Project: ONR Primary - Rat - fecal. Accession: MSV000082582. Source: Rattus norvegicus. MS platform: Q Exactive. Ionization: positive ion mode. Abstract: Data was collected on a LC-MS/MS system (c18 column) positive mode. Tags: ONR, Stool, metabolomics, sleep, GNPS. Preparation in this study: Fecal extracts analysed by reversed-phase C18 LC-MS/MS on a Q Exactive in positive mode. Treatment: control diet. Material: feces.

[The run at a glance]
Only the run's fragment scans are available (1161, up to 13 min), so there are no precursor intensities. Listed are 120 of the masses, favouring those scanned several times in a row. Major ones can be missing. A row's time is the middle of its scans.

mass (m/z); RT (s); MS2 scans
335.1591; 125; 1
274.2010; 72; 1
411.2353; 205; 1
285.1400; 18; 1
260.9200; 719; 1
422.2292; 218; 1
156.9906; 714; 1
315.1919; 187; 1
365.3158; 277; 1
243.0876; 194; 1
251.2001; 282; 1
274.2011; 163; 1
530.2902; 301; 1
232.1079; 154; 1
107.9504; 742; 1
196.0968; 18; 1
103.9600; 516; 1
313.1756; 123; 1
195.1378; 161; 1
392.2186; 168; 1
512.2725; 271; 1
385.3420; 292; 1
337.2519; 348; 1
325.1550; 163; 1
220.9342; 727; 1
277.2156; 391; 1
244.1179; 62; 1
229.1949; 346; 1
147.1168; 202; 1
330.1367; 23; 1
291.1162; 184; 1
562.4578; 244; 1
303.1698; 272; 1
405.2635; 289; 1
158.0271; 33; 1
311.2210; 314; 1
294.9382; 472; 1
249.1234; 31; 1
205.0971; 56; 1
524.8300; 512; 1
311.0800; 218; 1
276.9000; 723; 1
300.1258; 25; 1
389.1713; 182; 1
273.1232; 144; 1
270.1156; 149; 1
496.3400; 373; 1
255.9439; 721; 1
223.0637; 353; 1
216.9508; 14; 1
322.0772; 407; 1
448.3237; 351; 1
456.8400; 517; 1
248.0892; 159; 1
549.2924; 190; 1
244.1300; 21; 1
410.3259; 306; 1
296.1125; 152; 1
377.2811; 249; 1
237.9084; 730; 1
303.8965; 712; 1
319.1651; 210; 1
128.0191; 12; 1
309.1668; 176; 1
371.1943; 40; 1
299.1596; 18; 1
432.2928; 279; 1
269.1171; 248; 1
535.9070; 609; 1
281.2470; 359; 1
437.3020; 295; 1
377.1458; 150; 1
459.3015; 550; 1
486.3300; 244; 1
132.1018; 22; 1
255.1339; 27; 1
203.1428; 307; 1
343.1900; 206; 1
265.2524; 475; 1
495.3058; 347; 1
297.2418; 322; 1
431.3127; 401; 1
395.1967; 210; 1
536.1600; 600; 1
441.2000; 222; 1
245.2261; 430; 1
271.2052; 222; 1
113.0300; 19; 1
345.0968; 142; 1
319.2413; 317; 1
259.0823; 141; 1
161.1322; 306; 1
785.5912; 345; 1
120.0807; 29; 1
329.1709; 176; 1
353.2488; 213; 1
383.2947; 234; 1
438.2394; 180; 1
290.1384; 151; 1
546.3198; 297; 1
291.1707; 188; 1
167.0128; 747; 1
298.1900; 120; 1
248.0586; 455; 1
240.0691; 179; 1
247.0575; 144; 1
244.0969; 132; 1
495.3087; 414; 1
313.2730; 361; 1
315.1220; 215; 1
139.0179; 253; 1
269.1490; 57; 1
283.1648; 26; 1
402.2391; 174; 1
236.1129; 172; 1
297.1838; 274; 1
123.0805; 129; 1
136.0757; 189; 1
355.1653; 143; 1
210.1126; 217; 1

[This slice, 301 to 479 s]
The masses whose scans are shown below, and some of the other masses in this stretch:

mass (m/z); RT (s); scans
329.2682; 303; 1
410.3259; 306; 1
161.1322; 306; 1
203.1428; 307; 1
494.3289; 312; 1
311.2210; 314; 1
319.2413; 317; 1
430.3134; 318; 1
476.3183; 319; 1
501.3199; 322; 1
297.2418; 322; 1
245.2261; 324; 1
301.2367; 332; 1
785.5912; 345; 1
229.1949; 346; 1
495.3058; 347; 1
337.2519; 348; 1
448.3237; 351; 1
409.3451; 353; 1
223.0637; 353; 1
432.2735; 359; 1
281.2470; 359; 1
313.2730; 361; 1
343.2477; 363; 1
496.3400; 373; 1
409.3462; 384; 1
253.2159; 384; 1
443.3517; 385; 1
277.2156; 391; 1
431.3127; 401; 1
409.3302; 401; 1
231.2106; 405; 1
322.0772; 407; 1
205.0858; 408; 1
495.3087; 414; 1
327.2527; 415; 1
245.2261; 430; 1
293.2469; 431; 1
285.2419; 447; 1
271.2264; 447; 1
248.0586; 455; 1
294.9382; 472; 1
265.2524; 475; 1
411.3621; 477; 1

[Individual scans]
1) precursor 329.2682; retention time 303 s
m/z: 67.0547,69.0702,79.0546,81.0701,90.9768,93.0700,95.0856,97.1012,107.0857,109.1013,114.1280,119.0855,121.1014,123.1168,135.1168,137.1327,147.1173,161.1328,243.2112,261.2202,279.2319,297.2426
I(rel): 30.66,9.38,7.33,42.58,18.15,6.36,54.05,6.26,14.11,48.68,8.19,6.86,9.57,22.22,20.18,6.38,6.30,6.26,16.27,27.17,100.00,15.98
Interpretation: Likely formula C19H36O4 ([M+H]+, ion C19H37O4+).
Peak formulas, by exact mass: 297.2426 C18H33O3+ (loss of CH4O); 279.2319 C18H31O2+; 243.2112 C18H27+; 161.1328 C12H17+; 147.1173 C11H15+; 137.1327 C10H17+; 135.1168 C10H15+; 123.1168 C9H15+; 121.1014 C9H13+; 119.0855 C9H11+; 109.1013 C8H13+; 107.0857 C8H11+; 97.1012 C7H13+; 95.0856 C7H11+; 93.0700 C7H9+; 81.0701 C6H9+; 79.0546 C6H7+; 69.0702 C5H9+; 67.0547 C5H7+

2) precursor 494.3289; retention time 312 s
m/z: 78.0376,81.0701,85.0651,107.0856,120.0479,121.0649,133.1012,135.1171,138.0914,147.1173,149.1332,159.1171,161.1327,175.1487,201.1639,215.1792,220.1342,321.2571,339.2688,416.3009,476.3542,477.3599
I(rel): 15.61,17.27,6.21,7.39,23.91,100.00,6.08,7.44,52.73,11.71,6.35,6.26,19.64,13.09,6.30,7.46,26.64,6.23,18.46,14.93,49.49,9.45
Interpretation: Best ion formula, uncertain: C28H48NO4S+.
Peak formulas, by exact mass: 339.2688 C24H35O+; 220.1342 C13H18NO2+; 215.1792 C16H23+; 201.1639 C15H21+; 175.1487 C13H19+; 161.1327 C12H17+; 159.1171 C12H15+; 149.1332 C11H17+; 147.1173 C11H15+; 138.0914 C8H12NO+; 135.1171 C10H15+; 133.1012 C10H13+; 121.0649 C8H9O+; 120.0479 C4H10NOS+; 107.0856 C8H11+; 85.0651 C5H9O+; 81.0701 C6H9+; 78.0376 C2H8NS+

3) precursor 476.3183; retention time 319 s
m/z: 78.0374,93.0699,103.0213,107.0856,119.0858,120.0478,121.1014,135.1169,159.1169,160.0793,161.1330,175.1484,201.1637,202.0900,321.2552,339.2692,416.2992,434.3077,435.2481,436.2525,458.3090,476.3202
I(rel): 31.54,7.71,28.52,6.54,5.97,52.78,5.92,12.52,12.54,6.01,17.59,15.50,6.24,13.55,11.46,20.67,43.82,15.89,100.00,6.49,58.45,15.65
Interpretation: Best ion formula, uncertain: C28H46NO3S+. This ion alone may not settle the call.
Peak formulas, by exact mass: 476.3202 C28H46NO3S+ precursor; 458.3090 C28H44NO2S+ (loss of H2O); 434.3077 C26H44NO2S+ (loss of C2H2O); 416.2992 C26H42NOS+ (loss of C2H4O2); 339.2692 C24H35O+; 202.0900 C9H16NO2S+; 201.1637 C15H21+; 175.1484 C13H19+; 161.1330 C12H17+; 160.0793 C7H14NOS+; 159.1169 C12H15+; 135.1169 C10H15+; 121.1014 C9H13+; 120.0478 C4H10NOS+; 119.0858 C9H11+; 107.0856 C8H11+; 103.0213 C4H7OS+; 93.0699 C7H9+; 78.0374 C2H8NS+

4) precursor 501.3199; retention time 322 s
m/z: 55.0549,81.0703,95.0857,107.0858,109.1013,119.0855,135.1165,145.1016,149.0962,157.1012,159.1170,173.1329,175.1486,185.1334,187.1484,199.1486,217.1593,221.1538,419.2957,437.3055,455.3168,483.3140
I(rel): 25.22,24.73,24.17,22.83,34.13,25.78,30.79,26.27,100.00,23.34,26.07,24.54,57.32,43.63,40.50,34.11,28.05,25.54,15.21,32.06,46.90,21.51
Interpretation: Likely formula C30H44O6 ([M+H]+, ion C30H45O6+). Likely class: Prenol lipids.
Chance of each structure for C30H44O6 [M+H]+: Diospyric acid a, C=C1CCC2(C(=O)O)CCC3(C)C(=CCC4C5(C)CCC(O)C(C)(C(=O)O)C5CCC43C)C2C1(C)O (8%); CC1=C(C)C2C3=CCC4C5(C)CC(O)C(O)C(C)(C(=O)O)C5CCC4(C)C3(C)CCC2C(C(=O)O)C1 (4%); CC1CC(=O)C2(C)CCC3(C)C(=C(O)C(=O)C4C5(C)CCC(O)C(C)(C(=O)O)C5CCC43C)C2C1C (4%); CC1(C)C=C2C3=CCC4C5(C)CC(O)C(O)C(C)(C(=O)O)C5CCC4(C)C3(C)CCC2(C(=O)O)CC1 (3%); none of these (81%)
Peak formulas, by exact mass: 455.3168 C29H43O4+ (loss of CH2O2); 437.3055 C29H41O3+ (loss of CH2O2 + H2O); 419.2957 C29H39O2+; 221.1538 C14H21O2+; 217.1593 C15H21O+; 199.1486 C15H19+; 187.1484 C14H19+; 185.1334 C14H17+; 175.1486 C13H19+; 173.1329 C13H17+; 159.1170 C12H15+; 157.1012 C12H13+; 149.0962 C10H13O+; 145.1016 C11H13+; 135.1165 C10H15+; 119.0855 C9H11+; 109.1013 C8H13+; 107.0858 C8H11+; 95.0857 C7H11+; 81.0703 C6H9+; 55.0549 C4H7+

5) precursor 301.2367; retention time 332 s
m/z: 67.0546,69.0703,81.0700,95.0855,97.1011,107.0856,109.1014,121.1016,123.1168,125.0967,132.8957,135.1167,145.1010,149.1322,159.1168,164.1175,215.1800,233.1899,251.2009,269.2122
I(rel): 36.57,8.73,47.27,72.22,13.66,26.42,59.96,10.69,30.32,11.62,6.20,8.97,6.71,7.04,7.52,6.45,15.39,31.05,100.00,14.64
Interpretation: Likely formula C17H32O4 ([M+H]+, ion C17H33O4+). Likely class: Fatty Acyls.
Chance of each structure for C17H32O4 [M+H]+: methyl 16-hydroxy-9-oxohexadecanoate, COC(=O)CCCCCCCC(=O)CCCCCCCO (49%); methyl 16-hydroxy-8-oxohexadecanoate, COC(=O)CCCCCCC(=O)CCCCCCCCO (5%); none of these (46%)
Peak formulas, by exact mass: 269.2122 C16H29O3+ (loss of CH4O); 251.2009 C16H27O2+; 233.1899 C16H25O+; 215.1800 C16H23+; 159.1168 C12H15+; 149.1322 C11H17+; 145.1010 C11H13+; 135.1167 C10H15+; 125.0967 C8H13O+; 123.1168 C9H15+; 121.1016 C9H13+; 109.1014 C8H13+; 107.0856 C8H11+; 97.1011 C7H13+; 95.0855 C7H11+; 81.0700 C6H9+; 69.0703 C5H9+; 67.0546 C5H7+

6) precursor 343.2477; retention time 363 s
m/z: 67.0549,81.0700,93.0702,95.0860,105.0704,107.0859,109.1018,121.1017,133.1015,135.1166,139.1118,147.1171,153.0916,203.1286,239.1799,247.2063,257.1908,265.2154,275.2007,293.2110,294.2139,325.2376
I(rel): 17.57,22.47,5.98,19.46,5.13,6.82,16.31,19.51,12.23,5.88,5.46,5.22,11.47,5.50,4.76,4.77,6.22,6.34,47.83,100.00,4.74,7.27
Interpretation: Likely formula C19H34O5 ([M+H]+, ion C19H35O5+).
Chance of each structure for C19H34O5 [M+H]+: 13-Hydroxy-9-methoxy-10-oxo-11-octadecenoic acid, CCCCCC(O)C=CC(=O)C(CCCCCCCC(=O)O)OC (9%); none of these (91%)
Peak formulas, by exact mass: 325.2376 C19H33O4+ (loss of H2O); 293.2110 C18H29O3+; 275.2007 C18H27O2+; 265.2154 C17H29O2+ (loss of C2H6O3); 257.1908 C18H25O+; 247.2063 C17H27O+; 239.1799 C18H23+; 203.1286 C10H19O4+; 153.0916 C9H13O2+; 147.1171 C11H15+; 139.1118 C9H15O+; 135.1166 C10H15+; 133.1015 C10H13+; 121.1017 C9H13+; 109.1018 C8H13+; 107.0859 C8H11+; 105.0704 C8H9+; 95.0860 C7H11+; 93.0702 C7H9+; 81.0700 C6H9+; 67.0549 C5H7+

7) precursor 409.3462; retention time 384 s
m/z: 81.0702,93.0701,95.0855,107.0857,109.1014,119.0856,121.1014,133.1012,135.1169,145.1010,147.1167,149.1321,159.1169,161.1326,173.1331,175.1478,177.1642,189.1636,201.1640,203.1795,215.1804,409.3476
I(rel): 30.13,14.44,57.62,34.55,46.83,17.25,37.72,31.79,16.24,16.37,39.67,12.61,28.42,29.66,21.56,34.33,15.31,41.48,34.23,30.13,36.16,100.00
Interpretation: Composition C29H45O+; not identified further.
Peak formulas, by exact mass: 409.3476 C29H45O+ precursor; 215.1804 C16H23+; 203.1795 C15H23+; 201.1640 C15H21+; 189.1636 C14H21+; 177.1642 C13H21+; 175.1478 C13H19+; 173.1331 C13H17+; 161.1326 C12H17+; 159.1169 C12H15+; 149.1321 C11H17+; 147.1167 C11H15+; 145.1010 C11H13+; 135.1169 C10H15+; 133.1012 C10H13+; 121.1014 C9H13+; 119.0856 C9H11+; 109.1014 C8H13+; 107.0857 C8H11+; 95.0855 C7H11+; 93.0701 C7H9+; 81.0702 C6H9+

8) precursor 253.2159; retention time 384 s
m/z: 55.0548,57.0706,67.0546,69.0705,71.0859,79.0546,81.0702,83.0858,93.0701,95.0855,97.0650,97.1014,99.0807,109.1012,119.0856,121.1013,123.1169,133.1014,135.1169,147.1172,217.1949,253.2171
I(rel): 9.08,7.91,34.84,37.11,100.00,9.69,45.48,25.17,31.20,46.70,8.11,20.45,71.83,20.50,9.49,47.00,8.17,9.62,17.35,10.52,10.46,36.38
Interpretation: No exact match. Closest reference: FA 18:2;O ([M+H-H2O]+ 279.2319), shifted by -26.0157 (-C2H2). 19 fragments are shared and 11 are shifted. Ion formula C16H29O2+. Treat the relationship as a lead only.
Peak formulas, by exact mass: 253.2171 C16H29O2+ precursor; 217.1949 C16H25+ (loss of 2 H2O); 135.1169 C10H15+; 133.1014 C10H13+; 123.1169 C9H15+; 121.1013 C9H13+; 119.0856 C9H11+; 109.1012 C8H13+; 99.0807 C6H11O+; 97.1014 C7H13+; 97.0650 C6H9O+; 95.0855 C7H11+; 93.0701 C7H9+; 83.0858 C6H11+; 81.0702 C6H9+; 79.0546 C6H7+; 71.0859 C5H11+; 69.0705 C5H9+; 67.0546 C5H7+; 57.0706 C4H9+; 55.0548 C4H7+

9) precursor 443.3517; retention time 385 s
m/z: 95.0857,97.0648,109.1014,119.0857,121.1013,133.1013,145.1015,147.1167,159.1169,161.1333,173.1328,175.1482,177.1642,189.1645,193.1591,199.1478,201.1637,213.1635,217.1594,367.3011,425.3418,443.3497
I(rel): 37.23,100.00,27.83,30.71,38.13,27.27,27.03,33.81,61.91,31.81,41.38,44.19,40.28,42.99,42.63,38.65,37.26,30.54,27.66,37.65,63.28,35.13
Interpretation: Level 3: related to the [M+H]+ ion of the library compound, C=C(C)C1CCC2(C(=O)O)CCC3(C)C(CCC4C5(C)CCC(=O)C(C)(C)C5C(O)CC43C)C12, with -CO (-27.9949 Da). 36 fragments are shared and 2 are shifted. So [M+H]+ of C29H46O3. The link is tentative.
Peak formulas, by exact mass: 443.3497 C29H47O3+ precursor; 425.3418 C29H45O2+ (loss of H2O); 217.1594 C15H21O+; 213.1635 C16H21+; 201.1637 C15H21+; 199.1478 C15H19+; 193.1591 C13H21O+; 189.1645 C14H21+; 177.1642 C13H21+; 175.1482 C13H19+; 173.1328 C13H17+; 161.1333 C12H17+; 159.1169 C12H15+; 147.1167 C11H15+; 145.1015 C11H13+; 133.1013 C10H13+; 121.1013 C9H13+; 119.0857 C9H11+; 109.1014 C8H13+; 95.0857 C7H11+

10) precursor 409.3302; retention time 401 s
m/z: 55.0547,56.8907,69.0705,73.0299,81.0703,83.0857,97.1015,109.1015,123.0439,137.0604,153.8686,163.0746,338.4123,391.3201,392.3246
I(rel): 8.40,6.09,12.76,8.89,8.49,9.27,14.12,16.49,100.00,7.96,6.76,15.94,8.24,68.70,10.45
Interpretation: Likely formula C25H44O4 ([M+H]+, ion C25H45O4+). Likely class: Fatty Acyls.
Peak formulas, by exact mass: 391.3201 C25H43O3+ (loss of H2O); 163.0746 C10H11O2+; 137.0604 C8H9O2+; 123.0439 C7H7O2+; 109.1015 C8H13+; 97.1015 C7H13+; 83.0857 C6H11+; 81.0703 C6H9+; 69.0705 C5H9+; 55.0547 C4H7+

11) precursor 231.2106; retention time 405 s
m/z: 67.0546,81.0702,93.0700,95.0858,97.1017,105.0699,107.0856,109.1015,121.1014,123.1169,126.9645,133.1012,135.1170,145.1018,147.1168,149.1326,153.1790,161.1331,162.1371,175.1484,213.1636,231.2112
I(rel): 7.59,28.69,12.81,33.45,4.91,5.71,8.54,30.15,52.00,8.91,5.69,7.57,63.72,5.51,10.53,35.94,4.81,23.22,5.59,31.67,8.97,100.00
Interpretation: Composition C17H27+; not identified further.
Peak formulas, by exact mass: 231.2112 C17H27+ precursor; 175.1484 C13H19+ (loss of C4H8); 161.1331 C12H17+ (loss of C5H10); 149.1326 C11H17+ (loss of C6H10); 147.1168 C11H15+ (loss of C6H12); 145.1018 C11H13+ (loss of C6H14); 135.1170 C10H15+ (loss of C7H12); 133.1012 C10H13+ (loss of C7H14); 123.1169 C9H15+; 121.1014 C9H13+; 109.1015 C8H13+; 107.0856 C8H11+; 105.0699 C8H9+; 97.1017 C7H13+; 95.0858 C7H11+; 93.0700 C7H9+; 81.0702 C6H9+; 67.0546 C5H7+

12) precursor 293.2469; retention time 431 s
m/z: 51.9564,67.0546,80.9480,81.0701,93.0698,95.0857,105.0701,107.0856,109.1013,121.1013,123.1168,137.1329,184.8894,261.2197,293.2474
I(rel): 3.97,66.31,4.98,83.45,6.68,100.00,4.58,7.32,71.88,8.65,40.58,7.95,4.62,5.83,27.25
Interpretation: Composition C19H33O2+; not identified further. Likely class: Fatty Acyls.
Peak formulas, by exact mass: 293.2474 C19H33O2+ precursor; 137.1329 C10H17+; 123.1168 C9H15+; 121.1013 C9H13+; 109.1013 C8H13+; 107.0856 C8H11+; 105.0701 C8H9+; 95.0857 C7H11+; 93.0698 C7H9+; 81.0701 C6H9+; 67.0546 C5H7+

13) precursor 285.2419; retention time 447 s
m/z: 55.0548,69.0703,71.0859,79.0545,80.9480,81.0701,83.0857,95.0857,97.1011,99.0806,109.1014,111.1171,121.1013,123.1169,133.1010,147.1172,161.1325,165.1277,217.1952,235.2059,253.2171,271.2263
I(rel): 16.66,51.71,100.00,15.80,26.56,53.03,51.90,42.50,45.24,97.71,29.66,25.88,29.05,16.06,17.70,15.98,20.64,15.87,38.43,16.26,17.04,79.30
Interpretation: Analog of Methyl 12-hydroxyoctadecanoate (CCCCCCC(O)CCCCCCCCCCC(=O)OC); mass difference -30.0470, -C2H6. (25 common, 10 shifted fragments) Likely C17H32O3, observed as [M+H]+. The formula is firmer than the structure.
Peak formulas, by exact mass: 235.2059 C16H27O+; 217.1952 C16H25+; 147.1172 C11H15+; 133.1010 C10H13+; 123.1169 C9H15+; 121.1013 C9H13+; 111.1171 C8H15+; 109.1014 C8H13+; 97.1011 C7H13+; 95.0857 C7H11+; 83.0857 C6H11+; 81.0701 C6H9+; 79.0545 C6H7+; 71.0859 C5H11+; 69.0703 C5H9+; 55.0548 C4H7+

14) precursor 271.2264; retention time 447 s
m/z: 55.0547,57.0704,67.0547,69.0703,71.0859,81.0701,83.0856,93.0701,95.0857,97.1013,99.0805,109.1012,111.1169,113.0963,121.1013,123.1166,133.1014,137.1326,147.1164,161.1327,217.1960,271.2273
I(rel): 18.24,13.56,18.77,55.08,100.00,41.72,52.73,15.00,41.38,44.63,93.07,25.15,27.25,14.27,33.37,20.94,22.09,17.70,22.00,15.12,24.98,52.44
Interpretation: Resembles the [M+H-H2O]+ spectrum of FA 18:1;O2 (m/z 297.2424); the precursor differs by -C2H2. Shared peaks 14, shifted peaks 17. Ion formula C16H31O3+. The link is tentative.
Peak formulas, by exact mass: 271.2273 C16H31O3+ precursor; 217.1960 C16H25+ (loss of 3 H2O); 147.1164 C11H15+; 137.1326 C10H17+; 133.1014 C10H13+; 123.1166 C9H15+; 121.1013 C9H13+; 113.0963 C7H13O+; 111.1169 C8H15+; 109.1012 C8H13+; 99.0805 C6H11O+; 97.1013 C7H13+; 95.0857 C7H11+; 93.0701 C7H9+; 83.0856 C6H11+; 81.0701 C6H9+; 71.0859 C5H11+; 69.0703 C5H9+; 67.0547 C5H7+; 57.0704 C4H9+; 55.0547 C4H7+

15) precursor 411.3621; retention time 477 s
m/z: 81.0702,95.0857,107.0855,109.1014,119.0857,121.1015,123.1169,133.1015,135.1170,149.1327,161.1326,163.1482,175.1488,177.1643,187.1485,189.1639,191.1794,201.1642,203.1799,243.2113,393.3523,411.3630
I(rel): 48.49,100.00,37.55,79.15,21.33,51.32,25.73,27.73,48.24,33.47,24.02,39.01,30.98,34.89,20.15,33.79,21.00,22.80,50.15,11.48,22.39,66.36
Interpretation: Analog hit: 24(S)-hydroxycholesterol | CC(C)C(O)CCC(C)C1CCC2C3CC=C4CC(O)CCC4(C)C3CCC12C | [M+H-H2O]+ | delta +26.0157 | +C2H2. (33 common, 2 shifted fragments) Ion formula C29H47O+. Suggests C2H2 more (two carbons and a double bond). Treat the relationship as a lead only.
Peak formulas, by exact mass: 411.3630 C29H47O+ precursor; 393.3523 C29H45+ (loss of H2O); 243.2113 C18H27+; 203.1799 C15H23+; 201.1642 C15H21+; 191.1794 C14H23+; 189.1639 C14H21+; 187.1485 C14H19+; 177.1643 C13H21+; 175.1488 C13H19+; 163.1482 C12H19+; 161.1326 C12H17+; 149.1327 C11H17+; 135.1170 C10H15+; 133.1015 C10H13+; 123.1169 C9H15+; 121.1015 C9H13+; 119.0857 C9H11+; 109.1014 C8H13+; 107.0855 C8H11+; 95.0857 C7H11+; 81.0702 C6H9+

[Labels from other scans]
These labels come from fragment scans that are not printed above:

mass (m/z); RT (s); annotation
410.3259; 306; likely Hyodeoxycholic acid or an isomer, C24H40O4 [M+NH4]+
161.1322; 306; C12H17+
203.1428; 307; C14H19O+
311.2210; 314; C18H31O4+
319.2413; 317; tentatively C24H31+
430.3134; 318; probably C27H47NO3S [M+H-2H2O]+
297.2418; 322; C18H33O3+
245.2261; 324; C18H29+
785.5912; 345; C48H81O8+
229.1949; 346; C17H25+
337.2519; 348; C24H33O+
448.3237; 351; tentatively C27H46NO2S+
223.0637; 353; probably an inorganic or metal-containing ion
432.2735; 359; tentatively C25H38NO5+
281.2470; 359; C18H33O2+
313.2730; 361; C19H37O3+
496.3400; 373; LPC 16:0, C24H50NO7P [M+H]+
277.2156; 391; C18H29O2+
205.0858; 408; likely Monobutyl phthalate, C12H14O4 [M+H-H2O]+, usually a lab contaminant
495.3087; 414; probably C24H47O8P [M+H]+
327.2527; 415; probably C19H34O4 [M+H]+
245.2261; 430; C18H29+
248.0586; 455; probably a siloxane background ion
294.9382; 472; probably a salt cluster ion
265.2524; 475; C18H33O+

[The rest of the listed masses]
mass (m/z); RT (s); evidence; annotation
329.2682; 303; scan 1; probably C19H36O4 [M+H]+
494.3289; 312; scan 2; tentatively C28H48NO4S+
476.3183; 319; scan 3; tentatively C28H46NO3S+
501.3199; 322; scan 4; probably C30H44O6 [M+H]+
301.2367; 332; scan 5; probably C17H32O4 [M+H]+
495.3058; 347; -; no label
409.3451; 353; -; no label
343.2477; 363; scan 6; probably C19H34O5 [M+H]+
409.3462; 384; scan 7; C29H45O+
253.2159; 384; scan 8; C16H29O2+
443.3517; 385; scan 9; probably C29H46O3 [M+H]+
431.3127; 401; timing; probably [M+Na]+ of the molecule that gives 409.3302 (C25H44O4)
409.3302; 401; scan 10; probably C25H44O4 [M+H]+
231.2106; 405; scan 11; C17H27+
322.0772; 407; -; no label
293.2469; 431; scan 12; C19H33O2+
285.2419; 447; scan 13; probably C17H32O3 [M+H]+
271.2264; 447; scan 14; C16H31O3+
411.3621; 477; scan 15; C29H47O+

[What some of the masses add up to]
- At 401 s, 2 masses probably come from one molecule, C25H44O4: 409.3302 [M+H]+ and 431.3127 [M+Na]+.